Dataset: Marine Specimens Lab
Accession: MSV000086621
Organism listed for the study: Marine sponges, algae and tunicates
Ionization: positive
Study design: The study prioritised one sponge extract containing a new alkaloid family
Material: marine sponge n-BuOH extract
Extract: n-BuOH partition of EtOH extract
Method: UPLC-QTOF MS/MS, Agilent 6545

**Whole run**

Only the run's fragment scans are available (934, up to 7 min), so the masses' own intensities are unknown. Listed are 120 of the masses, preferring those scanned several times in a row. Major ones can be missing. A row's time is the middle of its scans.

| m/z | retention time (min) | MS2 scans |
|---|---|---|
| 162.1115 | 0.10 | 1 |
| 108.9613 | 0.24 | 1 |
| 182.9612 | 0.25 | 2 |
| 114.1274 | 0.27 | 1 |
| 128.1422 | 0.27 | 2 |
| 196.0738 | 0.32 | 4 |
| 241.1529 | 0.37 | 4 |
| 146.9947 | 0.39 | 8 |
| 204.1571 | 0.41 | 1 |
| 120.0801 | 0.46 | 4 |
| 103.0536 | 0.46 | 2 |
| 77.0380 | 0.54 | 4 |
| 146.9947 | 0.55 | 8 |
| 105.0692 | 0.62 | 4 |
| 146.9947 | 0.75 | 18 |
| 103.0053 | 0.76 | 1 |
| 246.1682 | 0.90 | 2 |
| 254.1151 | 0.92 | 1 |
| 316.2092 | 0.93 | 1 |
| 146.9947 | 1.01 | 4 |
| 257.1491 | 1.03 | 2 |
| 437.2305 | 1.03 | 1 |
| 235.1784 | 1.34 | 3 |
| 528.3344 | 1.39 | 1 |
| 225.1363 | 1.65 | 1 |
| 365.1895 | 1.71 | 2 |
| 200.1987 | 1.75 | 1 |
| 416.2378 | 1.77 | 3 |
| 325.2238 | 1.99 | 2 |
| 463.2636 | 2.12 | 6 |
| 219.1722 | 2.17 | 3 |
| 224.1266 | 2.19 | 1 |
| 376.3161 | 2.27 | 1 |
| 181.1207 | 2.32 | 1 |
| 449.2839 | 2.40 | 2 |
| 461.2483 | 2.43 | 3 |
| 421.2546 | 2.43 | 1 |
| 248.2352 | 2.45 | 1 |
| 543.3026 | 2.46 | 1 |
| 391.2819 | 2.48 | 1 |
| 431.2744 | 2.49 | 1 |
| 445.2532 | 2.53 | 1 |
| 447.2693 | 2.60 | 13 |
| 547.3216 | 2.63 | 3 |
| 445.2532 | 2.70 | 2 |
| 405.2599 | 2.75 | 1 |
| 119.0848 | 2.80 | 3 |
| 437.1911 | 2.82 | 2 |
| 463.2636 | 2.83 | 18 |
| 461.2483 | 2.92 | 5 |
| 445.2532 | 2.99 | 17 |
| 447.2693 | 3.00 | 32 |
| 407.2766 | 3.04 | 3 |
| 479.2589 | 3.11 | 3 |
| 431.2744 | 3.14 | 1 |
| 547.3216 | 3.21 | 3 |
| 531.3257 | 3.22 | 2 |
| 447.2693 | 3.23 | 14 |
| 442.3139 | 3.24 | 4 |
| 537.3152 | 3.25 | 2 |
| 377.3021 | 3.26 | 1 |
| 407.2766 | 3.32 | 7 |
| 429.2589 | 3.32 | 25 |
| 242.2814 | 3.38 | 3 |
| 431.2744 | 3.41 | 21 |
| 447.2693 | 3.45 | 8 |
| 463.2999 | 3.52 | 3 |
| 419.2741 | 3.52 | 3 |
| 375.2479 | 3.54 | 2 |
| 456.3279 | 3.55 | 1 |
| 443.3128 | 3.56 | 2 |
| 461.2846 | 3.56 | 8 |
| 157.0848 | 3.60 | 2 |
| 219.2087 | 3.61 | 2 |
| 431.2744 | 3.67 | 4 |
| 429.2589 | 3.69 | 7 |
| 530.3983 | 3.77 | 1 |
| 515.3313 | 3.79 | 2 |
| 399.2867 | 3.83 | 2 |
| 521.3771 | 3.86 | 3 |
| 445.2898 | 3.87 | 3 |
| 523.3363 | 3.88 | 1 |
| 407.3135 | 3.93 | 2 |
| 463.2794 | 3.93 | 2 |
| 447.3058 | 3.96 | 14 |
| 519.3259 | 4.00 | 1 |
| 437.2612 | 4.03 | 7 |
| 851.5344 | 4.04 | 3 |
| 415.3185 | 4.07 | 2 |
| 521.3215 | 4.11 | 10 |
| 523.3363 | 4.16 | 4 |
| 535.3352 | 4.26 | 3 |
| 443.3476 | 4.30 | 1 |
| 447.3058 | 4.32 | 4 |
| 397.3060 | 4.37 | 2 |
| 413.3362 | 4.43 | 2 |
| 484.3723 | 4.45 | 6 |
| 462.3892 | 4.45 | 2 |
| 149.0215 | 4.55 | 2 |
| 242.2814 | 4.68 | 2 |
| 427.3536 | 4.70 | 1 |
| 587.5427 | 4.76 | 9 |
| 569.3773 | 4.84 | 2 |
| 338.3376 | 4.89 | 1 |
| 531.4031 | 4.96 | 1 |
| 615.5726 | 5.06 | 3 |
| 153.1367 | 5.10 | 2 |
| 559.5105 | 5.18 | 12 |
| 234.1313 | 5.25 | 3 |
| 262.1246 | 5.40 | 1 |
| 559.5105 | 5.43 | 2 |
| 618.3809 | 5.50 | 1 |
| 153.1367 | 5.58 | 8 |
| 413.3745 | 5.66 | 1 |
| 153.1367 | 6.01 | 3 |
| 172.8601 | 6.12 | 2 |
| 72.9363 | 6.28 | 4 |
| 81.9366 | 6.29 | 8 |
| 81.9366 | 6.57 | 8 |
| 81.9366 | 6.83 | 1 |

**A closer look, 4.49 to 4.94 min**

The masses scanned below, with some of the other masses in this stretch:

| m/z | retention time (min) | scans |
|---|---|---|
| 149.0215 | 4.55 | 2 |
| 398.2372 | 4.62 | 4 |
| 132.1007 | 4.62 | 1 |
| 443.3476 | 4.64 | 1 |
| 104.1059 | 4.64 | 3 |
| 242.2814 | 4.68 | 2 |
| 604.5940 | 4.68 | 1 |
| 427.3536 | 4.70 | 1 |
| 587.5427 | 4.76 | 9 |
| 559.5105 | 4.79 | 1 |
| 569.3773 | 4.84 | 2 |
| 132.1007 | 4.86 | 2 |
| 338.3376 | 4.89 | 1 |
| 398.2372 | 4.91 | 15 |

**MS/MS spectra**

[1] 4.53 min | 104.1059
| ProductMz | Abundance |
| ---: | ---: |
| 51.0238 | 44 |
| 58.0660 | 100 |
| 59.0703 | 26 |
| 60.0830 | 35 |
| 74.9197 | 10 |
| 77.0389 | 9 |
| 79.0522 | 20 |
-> Ion formula C5H14NO+; adduct and structure open. A better scan would help confirm this.

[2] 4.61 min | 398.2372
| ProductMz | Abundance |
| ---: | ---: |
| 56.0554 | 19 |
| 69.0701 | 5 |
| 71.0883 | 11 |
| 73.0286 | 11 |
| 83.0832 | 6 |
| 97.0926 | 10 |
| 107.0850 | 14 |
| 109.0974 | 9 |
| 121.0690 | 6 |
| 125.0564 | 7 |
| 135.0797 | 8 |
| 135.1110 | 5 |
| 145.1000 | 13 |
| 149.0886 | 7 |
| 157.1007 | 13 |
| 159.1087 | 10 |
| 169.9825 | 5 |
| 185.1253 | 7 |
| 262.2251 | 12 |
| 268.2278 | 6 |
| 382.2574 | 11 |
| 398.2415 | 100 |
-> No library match. No formula scored well. By mass alone: 73.0286 C3H5O2+, 69.0701 C5H9+.

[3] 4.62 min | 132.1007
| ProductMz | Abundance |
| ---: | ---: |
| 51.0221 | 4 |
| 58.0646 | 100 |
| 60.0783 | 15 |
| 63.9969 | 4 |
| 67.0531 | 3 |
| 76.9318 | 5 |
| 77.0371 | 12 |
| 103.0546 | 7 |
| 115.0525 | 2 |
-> Ion formula C6H14NO2+; adduct and structure open. A better scan would help confirm this.
Candidates, with the chance of each: 0.26 Alanine betaine, CC(C(=O)[O-])[N+](C)(C)C as [M+H]+; 0.05 (2-methoxy-2-oxoethyl)-trimethylazanium, COC(=O)C[N+](C)(C)C as [M]+; 0.04 Beta-alanine betaine, C[N+](C)(C)CCC(=O)[O-] as [M+H]+; 0.03 (3-hydroxy-2-oxopropyl)-trimethylazanium, C[N+](C)(C)CC(=O)CO as [M]+; 0.62 none of these
Annotated peaks: 51.0221 C4H3+; 58.0646 C3H8N+ (C3H6O2 lost)

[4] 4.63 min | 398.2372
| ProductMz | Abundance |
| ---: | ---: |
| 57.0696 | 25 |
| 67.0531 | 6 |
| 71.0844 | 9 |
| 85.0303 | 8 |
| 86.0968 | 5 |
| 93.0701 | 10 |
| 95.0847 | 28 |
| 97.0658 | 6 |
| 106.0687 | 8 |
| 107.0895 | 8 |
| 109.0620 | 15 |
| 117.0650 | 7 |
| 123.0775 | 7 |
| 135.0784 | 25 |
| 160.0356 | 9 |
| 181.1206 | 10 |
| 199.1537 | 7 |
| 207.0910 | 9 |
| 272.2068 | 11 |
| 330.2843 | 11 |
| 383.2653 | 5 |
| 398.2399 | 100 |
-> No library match. No formula scored well. By mass alone: 117.0650 C4H9N2O2+, 97.0658 C6H9O+, 93.0701 C7H9+, 86.0968 C5H12N+, 71.0844 C5H11+, 57.0696 C4H9+.

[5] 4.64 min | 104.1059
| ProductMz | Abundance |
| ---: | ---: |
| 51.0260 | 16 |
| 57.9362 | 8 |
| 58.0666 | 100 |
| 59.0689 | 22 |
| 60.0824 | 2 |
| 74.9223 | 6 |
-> Ion formula C5H14NO+; adduct and structure open. Likely class: Organonitrogen compounds. A better scan would help confirm this.
Annotated peaks: 58.0666 C3H8N+ (C2H6O lost)

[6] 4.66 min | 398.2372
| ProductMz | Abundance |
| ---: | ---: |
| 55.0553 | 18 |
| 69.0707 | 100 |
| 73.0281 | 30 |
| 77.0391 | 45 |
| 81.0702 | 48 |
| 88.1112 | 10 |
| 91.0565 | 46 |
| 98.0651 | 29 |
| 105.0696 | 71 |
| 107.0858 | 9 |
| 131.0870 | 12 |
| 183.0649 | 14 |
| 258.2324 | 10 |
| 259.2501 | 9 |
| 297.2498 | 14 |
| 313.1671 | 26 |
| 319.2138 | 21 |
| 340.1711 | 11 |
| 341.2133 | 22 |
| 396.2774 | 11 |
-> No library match. Candidate ion formulas, none certain: C21H36NO4S+, score 0.09. By mass alone: 107.0858 C8H11+, 105.0696 C8H9+, 88.1112 C5H14N+, 81.0702 C6H9+, 77.0391 C6H5+, 73.0281 C3H5O2+, 69.0707 C5H9+, 55.0553 C4H7+.

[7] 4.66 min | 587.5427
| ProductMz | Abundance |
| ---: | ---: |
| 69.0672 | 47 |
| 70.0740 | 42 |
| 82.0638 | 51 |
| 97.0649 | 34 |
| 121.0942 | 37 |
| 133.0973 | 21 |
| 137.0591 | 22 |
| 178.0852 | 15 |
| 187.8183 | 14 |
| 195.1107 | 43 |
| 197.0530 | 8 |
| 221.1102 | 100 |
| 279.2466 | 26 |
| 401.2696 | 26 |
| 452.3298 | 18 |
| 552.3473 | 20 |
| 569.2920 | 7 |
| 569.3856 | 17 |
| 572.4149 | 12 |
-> Tentative composition C36H72N2NaO2+. This ion alone may not settle the call.

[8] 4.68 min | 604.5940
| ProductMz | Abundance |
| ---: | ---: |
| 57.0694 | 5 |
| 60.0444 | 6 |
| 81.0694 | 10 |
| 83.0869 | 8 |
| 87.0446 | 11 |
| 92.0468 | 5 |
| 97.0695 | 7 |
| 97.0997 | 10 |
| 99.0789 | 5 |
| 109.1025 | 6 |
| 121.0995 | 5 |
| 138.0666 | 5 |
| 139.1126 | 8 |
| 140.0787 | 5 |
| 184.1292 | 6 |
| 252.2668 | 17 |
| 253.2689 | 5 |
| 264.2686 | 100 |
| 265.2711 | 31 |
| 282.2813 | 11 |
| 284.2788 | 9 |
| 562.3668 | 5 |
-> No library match. No formula scored well. By mass alone: 139.1126 C9H15O+, 109.1025 C8H13+, 97.0997 C7H13+, 87.0446 C4H7O2+, 83.0869 C6H11+, 60.0444 C2H6NO+.

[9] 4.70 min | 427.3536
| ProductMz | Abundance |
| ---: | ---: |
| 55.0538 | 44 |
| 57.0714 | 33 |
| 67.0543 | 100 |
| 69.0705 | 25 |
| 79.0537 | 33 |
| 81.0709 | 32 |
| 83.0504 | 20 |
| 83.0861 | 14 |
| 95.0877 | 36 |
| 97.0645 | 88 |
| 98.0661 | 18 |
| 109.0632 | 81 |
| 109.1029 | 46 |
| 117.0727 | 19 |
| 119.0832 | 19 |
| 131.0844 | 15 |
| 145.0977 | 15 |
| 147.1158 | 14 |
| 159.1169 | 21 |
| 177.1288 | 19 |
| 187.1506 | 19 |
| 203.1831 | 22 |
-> Likely formula C29H46O2 ([M+H]+, ion C29H47O2+). Likely class: Steroids and steroid derivatives.
Candidates for C29H46O2 [M+H]+, with the chance of each: 0.07 CCC(C=CC(C)C1CCC2C3CCC4=CC(=O)CCC4(C)C3CCC12C)C(C)CO; 0.04 C=CC(O)(CCC(C)C1CCC2C3CCC4=CC(=O)CCC4(C)C3CCC12C)C(C)C; 0.89 none of these
Annotated peaks: 55.0538 C4H7+; 67.0543 C5H7+; 69.0705 C5H9+; 79.0537 C6H7+; 81.0709 C6H9+; 83.0504 C5H7O+; 83.0861 C6H11+; 97.0645 C6H9O+; 109.0632 C7H9O+; 131.0844 C10H11+; 147.1158 C11H15+; 159.1169 C12H15+; 177.1288 C12H17O+

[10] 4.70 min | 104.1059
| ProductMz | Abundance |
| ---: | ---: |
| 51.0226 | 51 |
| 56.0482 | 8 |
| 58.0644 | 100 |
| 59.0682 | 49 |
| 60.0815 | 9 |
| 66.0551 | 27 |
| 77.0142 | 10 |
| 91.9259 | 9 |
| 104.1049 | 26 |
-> Ion formula C5H14NO+; adduct and structure open.

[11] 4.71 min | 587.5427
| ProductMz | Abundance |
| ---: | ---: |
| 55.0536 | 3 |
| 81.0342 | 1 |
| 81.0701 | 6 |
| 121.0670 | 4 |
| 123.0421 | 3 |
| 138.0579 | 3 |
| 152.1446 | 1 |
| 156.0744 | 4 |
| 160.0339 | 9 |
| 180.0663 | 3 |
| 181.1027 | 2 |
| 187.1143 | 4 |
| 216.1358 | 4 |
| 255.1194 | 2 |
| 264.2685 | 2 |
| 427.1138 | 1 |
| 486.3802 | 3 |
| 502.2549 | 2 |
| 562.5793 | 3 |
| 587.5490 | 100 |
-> Ion formula C36H72N2NaO2+; adduct and structure open. This ion alone may not settle the call.

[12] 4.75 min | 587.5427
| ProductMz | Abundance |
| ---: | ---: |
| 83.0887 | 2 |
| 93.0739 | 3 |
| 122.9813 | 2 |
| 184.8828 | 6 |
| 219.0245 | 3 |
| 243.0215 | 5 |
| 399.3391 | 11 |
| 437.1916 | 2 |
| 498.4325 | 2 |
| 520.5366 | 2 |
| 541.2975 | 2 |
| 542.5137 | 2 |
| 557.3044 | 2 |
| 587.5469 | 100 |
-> Ion formula C36H72N2NaO2+; adduct and structure open. This ion alone may not settle the call.

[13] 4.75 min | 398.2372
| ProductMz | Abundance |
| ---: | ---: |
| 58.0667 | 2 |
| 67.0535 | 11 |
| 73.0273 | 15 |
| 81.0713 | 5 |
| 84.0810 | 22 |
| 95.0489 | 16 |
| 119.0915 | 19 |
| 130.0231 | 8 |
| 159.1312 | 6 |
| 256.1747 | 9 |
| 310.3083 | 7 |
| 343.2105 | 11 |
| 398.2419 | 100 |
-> Tentative composition C21H33N3NaO3+. This ion alone may not settle the call.
Annotated peaks: 67.0535 C5H7+; 73.0273 C3H5O2+; 81.0713 C6H9+; 84.0810 C5H10N+; 95.0489 C6H7O+; 398.2419 precursor

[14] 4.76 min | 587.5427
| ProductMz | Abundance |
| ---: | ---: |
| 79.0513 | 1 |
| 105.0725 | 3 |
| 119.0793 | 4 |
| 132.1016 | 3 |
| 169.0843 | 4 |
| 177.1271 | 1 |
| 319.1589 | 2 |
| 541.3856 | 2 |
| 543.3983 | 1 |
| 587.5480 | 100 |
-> Ion formula C36H72N2NaO2+; adduct and structure open. This ion alone may not settle the call.

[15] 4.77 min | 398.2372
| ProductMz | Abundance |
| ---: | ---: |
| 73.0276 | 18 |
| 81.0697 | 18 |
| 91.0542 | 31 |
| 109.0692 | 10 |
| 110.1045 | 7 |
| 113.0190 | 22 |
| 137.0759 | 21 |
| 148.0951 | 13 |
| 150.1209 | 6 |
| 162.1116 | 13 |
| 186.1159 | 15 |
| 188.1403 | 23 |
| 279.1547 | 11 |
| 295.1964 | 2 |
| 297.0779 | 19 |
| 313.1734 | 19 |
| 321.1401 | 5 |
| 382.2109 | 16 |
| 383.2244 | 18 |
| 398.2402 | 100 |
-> Tentative composition C21H33N3NaO3+. This ion alone may not settle the call.
Annotated peaks: 73.0276 C3H5O2+; 81.0697 C6H9+; 91.0542 C7H7+; 162.1116 C7H16NO3+; 295.1964 C14H28N2NaO3+; 382.2109 C20H29N3NaO3+ (CH4 lost); 398.2402 precursor

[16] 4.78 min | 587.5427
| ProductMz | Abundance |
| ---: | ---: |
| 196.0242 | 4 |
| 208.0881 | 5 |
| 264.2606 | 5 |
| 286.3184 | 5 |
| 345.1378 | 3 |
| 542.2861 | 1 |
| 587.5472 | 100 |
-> Ion formula C36H72N2NaO2+; adduct and structure open. This ion alone may not settle the call.

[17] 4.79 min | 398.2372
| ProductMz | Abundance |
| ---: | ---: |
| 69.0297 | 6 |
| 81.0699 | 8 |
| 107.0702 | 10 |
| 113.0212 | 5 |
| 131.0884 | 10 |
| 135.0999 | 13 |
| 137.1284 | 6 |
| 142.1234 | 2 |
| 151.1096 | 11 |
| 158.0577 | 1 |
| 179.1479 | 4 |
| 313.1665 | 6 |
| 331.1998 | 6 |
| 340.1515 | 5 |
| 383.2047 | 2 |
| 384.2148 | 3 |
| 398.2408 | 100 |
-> Tentative composition C21H33N3NaO3+. This ion alone may not settle the call.
Annotated peaks: 81.0699 C6H9+; 107.0702 C4H11O3+; 113.0212 C3H6NaO3+; 142.1234 C8H16NO+; 151.1096 C8H16NaO+; 158.0577 C8H9NNaO+; 398.2408 precursor

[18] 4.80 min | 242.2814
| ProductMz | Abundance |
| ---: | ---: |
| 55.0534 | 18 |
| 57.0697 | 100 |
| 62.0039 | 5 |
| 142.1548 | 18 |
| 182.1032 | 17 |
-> Tentative composition C16H36N+.
Annotated peaks: 55.0534 C4H7+; 57.0697 C4H9+

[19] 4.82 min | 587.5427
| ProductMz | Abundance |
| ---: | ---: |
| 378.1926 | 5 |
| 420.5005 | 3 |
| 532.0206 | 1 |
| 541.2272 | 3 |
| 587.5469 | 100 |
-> Ion formula C36H72N2NaO2+; adduct and structure open. This ion alone may not settle the call.

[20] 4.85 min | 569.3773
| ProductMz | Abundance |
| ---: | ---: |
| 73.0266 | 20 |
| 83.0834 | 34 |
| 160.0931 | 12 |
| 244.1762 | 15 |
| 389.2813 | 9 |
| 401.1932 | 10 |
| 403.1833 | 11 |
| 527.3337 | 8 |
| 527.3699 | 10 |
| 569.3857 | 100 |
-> Tentative composition C30H58NaO6S+. This ion alone may not settle the call.

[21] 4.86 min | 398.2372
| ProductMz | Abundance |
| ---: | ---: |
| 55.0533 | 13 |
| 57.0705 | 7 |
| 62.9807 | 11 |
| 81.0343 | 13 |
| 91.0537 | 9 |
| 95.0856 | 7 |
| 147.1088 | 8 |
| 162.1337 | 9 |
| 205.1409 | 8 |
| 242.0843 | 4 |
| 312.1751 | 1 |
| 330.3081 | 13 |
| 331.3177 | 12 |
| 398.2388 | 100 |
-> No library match. No formula scored well. By mass alone: 95.0856 C7H11+, 81.0343 C5H5O+, 57.0705 C4H9+, 55.0533 C4H7+.

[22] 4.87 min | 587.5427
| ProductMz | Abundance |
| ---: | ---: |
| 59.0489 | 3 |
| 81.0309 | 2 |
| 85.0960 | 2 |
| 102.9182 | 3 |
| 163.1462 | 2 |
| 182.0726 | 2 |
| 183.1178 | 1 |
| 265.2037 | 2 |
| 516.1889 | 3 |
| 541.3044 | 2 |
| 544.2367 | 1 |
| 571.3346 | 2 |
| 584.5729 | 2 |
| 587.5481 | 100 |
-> Ion formula C36H72N2NaO2+; adduct and structure open. This ion alone may not settle the call.

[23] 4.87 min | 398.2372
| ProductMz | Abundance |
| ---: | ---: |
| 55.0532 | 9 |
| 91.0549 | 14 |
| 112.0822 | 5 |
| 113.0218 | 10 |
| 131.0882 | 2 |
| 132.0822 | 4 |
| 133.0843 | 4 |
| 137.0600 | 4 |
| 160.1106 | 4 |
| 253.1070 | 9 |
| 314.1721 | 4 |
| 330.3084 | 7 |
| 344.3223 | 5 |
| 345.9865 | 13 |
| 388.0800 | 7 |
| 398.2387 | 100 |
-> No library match. No formula scored well. By mass alone: 91.0549 C7H7+, 55.0532 C4H7+.

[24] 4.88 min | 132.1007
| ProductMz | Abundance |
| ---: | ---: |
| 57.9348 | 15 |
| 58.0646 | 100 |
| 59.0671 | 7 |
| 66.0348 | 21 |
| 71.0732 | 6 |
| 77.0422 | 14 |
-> Likely formula C6H13NO2 ([M+H]+, ion C6H14NO2+).
Annotated peaks: 58.0646 C3H8N+ (C3H6O2 lost); 66.0348 C4H4N+

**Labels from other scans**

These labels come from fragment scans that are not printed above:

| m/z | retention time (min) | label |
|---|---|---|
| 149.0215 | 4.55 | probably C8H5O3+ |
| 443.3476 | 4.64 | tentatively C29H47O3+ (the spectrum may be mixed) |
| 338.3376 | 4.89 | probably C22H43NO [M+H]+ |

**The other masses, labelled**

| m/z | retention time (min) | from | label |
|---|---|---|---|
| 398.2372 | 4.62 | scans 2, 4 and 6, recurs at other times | unassigned (perhaps background, or a peak's tail) |
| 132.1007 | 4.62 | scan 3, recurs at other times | probably C6H14NO2+ (perhaps background, or a peak's tail) |
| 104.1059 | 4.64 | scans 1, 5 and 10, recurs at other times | probably C5H14NO+ (perhaps background, or a peak's tail) |
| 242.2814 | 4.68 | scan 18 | tentatively C16H36N+ |
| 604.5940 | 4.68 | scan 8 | unassigned |
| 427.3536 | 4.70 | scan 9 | probably C29H46O2 [M+H]+ |
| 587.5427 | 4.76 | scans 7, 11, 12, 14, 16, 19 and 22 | tentatively C36H72N2NaO2+ |
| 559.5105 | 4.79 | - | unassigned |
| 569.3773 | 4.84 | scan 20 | tentatively C30H58NaO6S+ |
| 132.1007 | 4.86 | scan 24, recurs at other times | probably C6H13NO2 [M+H]+ (perhaps background, or a peak's tail) |
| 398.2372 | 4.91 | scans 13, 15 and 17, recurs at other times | tentatively C21H33N3NaO3+ (perhaps background, or a peak's tail) |